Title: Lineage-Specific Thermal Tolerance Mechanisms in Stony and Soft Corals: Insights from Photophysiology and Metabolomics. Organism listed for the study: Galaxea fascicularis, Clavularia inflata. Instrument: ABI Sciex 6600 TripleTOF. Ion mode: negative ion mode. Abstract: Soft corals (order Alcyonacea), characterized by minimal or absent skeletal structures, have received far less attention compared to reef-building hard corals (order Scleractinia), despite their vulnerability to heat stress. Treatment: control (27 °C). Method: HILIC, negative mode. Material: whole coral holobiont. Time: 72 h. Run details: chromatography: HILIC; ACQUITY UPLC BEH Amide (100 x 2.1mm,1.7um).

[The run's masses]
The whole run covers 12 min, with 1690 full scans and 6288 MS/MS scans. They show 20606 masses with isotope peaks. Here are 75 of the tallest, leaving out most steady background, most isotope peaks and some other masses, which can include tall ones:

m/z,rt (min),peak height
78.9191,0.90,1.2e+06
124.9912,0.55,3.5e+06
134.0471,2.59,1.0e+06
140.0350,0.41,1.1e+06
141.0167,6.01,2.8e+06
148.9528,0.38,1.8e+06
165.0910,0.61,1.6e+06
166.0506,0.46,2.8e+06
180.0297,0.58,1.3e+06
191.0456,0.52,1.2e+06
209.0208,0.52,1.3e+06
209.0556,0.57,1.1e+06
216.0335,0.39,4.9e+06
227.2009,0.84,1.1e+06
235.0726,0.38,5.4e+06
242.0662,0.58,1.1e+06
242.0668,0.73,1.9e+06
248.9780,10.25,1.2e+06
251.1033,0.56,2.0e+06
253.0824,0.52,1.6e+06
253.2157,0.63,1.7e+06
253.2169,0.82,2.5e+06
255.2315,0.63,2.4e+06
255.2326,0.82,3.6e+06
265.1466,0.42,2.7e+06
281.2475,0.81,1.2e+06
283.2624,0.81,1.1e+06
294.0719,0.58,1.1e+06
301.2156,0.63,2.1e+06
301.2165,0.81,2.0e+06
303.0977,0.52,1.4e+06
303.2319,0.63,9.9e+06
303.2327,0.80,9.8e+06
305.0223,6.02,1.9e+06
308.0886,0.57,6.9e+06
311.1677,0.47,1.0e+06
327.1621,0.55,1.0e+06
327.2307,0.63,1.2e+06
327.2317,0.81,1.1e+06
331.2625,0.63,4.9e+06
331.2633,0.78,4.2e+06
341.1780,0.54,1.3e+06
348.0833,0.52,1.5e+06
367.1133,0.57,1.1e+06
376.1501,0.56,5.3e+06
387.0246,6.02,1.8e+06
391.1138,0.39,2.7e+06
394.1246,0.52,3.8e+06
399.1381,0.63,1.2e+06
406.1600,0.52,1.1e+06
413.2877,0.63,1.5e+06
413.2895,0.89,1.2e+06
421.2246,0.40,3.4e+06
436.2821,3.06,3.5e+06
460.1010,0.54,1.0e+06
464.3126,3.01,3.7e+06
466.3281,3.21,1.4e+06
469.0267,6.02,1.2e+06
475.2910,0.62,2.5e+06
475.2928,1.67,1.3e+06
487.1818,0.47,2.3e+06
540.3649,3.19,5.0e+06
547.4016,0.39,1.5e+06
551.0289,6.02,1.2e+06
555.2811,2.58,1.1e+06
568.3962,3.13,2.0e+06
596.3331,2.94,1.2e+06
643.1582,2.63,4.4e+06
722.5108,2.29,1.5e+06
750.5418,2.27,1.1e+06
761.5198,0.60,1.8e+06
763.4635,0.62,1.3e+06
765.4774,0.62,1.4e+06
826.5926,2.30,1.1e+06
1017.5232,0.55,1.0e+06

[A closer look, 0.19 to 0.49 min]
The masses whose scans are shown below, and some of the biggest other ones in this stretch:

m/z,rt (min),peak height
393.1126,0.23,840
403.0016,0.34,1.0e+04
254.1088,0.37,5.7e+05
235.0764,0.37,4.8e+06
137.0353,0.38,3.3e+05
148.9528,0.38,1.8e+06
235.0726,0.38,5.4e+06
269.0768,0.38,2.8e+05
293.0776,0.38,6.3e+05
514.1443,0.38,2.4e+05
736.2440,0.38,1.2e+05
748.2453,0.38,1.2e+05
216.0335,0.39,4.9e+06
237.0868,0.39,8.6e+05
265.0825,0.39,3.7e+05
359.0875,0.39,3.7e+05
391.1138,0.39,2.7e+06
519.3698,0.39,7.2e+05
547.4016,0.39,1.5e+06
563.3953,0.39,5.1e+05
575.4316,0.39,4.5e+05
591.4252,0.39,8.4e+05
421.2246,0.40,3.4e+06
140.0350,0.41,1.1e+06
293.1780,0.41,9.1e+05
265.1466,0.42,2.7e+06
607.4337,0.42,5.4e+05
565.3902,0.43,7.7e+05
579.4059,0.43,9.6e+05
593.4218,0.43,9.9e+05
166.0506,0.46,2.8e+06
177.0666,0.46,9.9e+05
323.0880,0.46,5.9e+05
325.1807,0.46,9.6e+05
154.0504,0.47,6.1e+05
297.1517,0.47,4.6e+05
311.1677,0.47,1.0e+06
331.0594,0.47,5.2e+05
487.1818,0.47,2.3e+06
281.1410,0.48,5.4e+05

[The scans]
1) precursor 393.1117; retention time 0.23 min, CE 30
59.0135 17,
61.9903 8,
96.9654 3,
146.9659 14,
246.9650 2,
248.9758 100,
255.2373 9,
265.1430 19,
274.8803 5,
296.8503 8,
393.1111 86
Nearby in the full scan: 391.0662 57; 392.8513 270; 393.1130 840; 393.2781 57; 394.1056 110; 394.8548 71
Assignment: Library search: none. Ranked ion formulas (unconfirmed): C19H19F2N2O3S- 0.12. Fragments with one fitting formula: 59.0135 C2H3O2-.

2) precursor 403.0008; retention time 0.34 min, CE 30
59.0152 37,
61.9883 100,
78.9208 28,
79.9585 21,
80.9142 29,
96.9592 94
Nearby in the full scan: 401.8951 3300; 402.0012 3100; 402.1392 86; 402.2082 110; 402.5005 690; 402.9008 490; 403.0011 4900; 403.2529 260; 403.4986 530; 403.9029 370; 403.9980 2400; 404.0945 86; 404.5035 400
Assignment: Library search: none. Ranked ion formulas (unconfirmed): C12H11N4O8S2- 0.17. Fragments with one fitting formula: 59.0152 C2H3O2-.

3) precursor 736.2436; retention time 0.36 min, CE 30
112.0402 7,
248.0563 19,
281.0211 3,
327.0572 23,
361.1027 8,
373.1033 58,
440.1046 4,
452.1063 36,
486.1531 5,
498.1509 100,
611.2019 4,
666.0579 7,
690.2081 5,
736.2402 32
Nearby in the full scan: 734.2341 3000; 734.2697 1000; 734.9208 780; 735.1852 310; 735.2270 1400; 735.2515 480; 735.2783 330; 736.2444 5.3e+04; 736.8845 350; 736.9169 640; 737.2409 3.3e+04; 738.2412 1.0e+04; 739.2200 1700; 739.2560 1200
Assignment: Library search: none. Ranked ion formulas (unconfirmed): C34H42NO17- 0.36.

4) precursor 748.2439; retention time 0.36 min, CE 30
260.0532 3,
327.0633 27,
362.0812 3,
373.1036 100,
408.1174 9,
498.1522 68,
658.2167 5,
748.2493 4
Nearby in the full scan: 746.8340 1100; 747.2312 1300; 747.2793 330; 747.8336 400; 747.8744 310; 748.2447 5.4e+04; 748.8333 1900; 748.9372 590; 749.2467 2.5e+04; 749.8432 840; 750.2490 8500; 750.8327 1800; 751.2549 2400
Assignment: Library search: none. Ranked ion formulas (unconfirmed): C35H42NO17- 0.38.

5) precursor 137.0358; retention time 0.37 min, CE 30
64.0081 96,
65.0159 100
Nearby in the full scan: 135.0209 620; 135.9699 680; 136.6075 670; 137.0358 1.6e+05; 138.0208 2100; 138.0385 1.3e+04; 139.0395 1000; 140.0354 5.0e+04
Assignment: Likely formula C6H6N2O2 ([M-H]-, ion C6H5N2O2-).
Candidates for C6H6N2O2 [M-H]-, with the chance of each:
ethyl 2,2-dicyanoacetate, CCOC(=O)C(C#N)C#N 31%
5-ethoxy-1,3-oxazole-4-carbonitrile, CCOc1ocnc1C#N 3%
something else 66%
Assigned peaks:
m/z 65.0159 C3HN2- (C3H4O2 lost)

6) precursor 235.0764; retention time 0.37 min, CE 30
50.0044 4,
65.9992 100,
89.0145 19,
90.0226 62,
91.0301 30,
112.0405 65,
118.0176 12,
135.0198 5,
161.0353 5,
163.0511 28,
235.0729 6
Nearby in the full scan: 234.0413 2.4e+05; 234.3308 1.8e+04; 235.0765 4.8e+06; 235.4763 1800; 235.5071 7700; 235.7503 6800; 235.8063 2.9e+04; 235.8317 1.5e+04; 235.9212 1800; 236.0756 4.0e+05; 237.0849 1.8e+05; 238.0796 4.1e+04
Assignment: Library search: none. Ranked ion formulas (unconfirmed): C8H15N2O4S- 0.10.

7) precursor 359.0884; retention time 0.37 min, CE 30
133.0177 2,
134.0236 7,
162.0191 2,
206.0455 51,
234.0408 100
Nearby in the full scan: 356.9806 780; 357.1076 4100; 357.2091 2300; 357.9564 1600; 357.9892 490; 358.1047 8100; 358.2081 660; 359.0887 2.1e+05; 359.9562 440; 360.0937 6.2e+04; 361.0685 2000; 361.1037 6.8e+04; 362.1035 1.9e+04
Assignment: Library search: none. Ranked ion formulas (unconfirmed): C17H15N2O7- 0.50. If right, neutral C17H16N2O7, [M-H]-. If C17H15N2O7-: peaks explained: 234.0408 C11H8NO5-, 206.0455 C10H8NO4-, 134.0236 C7H4NO2-.

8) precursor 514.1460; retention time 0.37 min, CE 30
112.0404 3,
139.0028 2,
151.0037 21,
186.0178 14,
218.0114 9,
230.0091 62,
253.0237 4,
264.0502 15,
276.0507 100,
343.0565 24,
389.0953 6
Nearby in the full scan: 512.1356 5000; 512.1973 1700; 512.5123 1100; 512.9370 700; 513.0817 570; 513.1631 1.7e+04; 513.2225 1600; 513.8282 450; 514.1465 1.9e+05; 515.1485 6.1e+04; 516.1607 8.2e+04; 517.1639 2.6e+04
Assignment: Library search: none. Ranked ion formulas (unconfirmed): C22H29NO11P- 0.29.

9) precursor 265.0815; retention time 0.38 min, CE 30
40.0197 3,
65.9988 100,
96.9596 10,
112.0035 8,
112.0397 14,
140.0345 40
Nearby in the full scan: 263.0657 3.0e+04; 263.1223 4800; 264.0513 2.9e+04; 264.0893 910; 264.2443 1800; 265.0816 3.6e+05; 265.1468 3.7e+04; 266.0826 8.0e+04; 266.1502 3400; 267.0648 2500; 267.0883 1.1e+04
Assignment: Ion formula probably C12H13N2O5-. Another ion of the same compound would help confirm this.
Assigned peaks:
m/z 65.9988 C3NO- (C9H13NO4 lost)
m/z 112.0035 C4H2NO3- (C8H11NO2 lost)
m/z 112.0397 C5H6NO2- (C7H7NO3 lost)
m/z 140.0345 C6H6NO3- (C6H7NO2 lost)

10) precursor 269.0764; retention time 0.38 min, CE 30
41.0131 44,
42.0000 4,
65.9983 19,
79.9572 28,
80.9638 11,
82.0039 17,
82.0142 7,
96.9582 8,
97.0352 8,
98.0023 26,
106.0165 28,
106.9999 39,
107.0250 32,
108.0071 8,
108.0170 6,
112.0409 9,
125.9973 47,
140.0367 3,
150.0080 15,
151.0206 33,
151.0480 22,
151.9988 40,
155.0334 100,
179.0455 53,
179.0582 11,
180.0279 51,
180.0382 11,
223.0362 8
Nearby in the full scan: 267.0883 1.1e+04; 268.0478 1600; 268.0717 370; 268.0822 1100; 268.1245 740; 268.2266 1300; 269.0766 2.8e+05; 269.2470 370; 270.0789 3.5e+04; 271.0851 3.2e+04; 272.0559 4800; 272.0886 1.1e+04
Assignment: Likely formula C11H14N2O6 ([M-H]-, ion C11H13N2O6-). A better scan would help confirm this.
Assigned peaks:
m/z 65.9983 C3NO-
m/z 106.9999 C2H3O5- (C9H10N2O lost)
m/z 107.0250 C5H3N2O- (C6H10O5 lost)
m/z 112.0409 C5H6NO2- (C6H7NO4 lost)
m/z 155.0334 C7H7O4- (C4H6N2O2 lost)
m/z 179.0455 C8H7N2O3- (C3H6O3 lost)
m/z 180.0279 C8H6NO4- (C3H7NO2 lost)
m/z 223.0362 C9H7N2O5- (C2H6O lost)

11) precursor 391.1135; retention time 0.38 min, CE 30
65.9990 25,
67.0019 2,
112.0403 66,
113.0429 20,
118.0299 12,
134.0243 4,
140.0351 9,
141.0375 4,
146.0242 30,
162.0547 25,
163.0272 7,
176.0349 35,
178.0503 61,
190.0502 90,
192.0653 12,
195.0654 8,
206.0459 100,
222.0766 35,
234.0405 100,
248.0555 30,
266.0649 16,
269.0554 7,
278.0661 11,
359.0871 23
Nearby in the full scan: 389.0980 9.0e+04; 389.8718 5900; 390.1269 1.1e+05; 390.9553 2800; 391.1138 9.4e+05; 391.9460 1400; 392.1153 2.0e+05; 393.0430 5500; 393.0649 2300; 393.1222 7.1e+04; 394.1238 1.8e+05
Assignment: Likely formula C18H20N2O8 ([M-H]-, ion C18H19N2O8-).
Assigned peaks:
m/z 65.9990 C3NO-
m/z 112.0403 C5H6NO2-
m/z 118.0299 C7H4NO-
m/z 134.0243 C7H4NO2-
m/z 140.0351 C6H6NO3-
m/z 162.0547 C9H8NO2-
m/z 176.0349 C9H6NO3-
m/z 178.0503 C9H8NO3-
m/z 190.0502 C10H8NO3-
m/z 192.0653 C10H10NO3- (C8H9NO5 lost)
m/z 195.0654 C10H11O4- (C8H8N2O4 lost)
m/z 206.0459 C10H8NO4- (C8H11NO4 lost)
m/z 222.0766 C11H12NO4- (C7H7NO4 lost)
m/z 234.0405 C11H8NO5- (C7H11NO3 lost)
m/z 248.0555 C12H10NO5- (C6H9NO3 lost)
m/z 266.0649 C12H12NO6- (C6H7NO2 lost)
m/z 269.0554 C14H9N2O4- (C4H10O4 lost)
m/z 278.0661 C13H12NO6- (C5H7NO2 lost)
m/z 359.0871 C17H15N2O7- (CH4O lost)

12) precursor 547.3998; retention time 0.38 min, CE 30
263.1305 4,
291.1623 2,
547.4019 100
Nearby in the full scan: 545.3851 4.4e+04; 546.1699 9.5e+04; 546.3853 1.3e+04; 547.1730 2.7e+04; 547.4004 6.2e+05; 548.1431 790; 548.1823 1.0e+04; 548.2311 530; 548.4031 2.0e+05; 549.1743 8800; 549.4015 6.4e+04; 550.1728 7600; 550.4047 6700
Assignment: Ion formula probably C33H55O6-.
Assigned peaks:
m/z 263.1305 C15H19O4-
m/z 291.1623 C17H23O4-
m/z 547.4019 C33H55O6- precursor

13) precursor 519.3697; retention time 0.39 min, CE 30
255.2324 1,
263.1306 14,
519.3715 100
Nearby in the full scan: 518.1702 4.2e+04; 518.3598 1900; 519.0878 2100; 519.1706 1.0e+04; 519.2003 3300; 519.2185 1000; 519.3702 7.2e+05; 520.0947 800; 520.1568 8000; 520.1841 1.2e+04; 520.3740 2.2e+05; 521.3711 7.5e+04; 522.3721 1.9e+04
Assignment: Ion formula C31H51O6-; adduct and structure open. A better scan would help confirm this.
Assigned peaks:
m/z 255.2324 C16H31O2-
m/z 263.1306 C15H19O4-
m/z 519.3715 C31H51O6- precursor

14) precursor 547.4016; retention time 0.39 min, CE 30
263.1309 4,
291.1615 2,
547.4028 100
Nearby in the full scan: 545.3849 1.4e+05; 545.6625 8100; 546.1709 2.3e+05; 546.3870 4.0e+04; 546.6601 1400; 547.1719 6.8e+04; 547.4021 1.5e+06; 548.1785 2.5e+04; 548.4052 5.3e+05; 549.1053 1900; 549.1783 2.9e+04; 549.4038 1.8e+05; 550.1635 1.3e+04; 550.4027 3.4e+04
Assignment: Ion formula probably C33H55O6-. A better scan would help confirm this.
Assigned peaks:
m/z 263.1309 C15H19O4-
m/z 291.1615 C17H23O4-
m/z 547.4028 C33H55O6- precursor

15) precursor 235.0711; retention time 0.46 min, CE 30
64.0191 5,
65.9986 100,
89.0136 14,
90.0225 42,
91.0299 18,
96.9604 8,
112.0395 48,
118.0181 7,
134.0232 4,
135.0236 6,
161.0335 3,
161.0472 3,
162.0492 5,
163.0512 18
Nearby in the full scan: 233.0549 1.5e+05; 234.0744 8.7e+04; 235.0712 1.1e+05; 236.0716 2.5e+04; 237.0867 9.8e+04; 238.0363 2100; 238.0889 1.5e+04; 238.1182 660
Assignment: Ion formula probably C11H11N2O4-. Likely class: Carboxylic acids and derivatives.
Assigned peaks:
m/z 64.0191 C4H2N- (C7H9NO4 lost)
m/z 65.9986 C3NO- (C8H11NO3 lost)
m/z 91.0299 C5H3N2- (C6H8O4 lost)
m/z 112.0395 C5H6NO2- (C6H5NO2 lost)
m/z 163.0512 C8H7N2O2- (C3H4O2 lost)

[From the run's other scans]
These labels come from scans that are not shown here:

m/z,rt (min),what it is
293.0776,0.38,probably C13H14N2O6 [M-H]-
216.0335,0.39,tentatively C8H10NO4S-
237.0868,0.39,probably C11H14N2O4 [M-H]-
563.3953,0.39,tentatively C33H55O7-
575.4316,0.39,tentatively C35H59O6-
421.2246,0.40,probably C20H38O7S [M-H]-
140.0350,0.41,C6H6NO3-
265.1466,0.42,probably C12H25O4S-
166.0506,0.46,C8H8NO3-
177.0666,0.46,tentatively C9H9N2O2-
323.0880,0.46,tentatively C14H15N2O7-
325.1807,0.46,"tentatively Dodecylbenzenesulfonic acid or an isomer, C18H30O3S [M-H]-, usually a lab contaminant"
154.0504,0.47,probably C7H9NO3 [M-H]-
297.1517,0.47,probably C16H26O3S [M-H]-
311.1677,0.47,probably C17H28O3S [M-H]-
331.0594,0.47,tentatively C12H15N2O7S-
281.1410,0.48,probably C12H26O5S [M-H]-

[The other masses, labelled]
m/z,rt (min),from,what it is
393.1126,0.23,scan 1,no label
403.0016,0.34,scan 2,no label
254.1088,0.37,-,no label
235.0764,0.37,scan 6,no label
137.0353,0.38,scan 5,probably C6H6N2O2 [M-H]-
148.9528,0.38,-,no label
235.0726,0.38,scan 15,tentatively C11H11N2O4-
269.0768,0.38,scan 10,probably C11H14N2O6 [M-H]-
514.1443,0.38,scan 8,no label
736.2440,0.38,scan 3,no label
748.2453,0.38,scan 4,no label
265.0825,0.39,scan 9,tentatively C12H13N2O5-
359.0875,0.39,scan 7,no label
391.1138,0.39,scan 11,probably C18H20N2O8 [M-H]-
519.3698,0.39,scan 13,probably C31H51O6-
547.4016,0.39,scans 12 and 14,tentatively C33H55O6-
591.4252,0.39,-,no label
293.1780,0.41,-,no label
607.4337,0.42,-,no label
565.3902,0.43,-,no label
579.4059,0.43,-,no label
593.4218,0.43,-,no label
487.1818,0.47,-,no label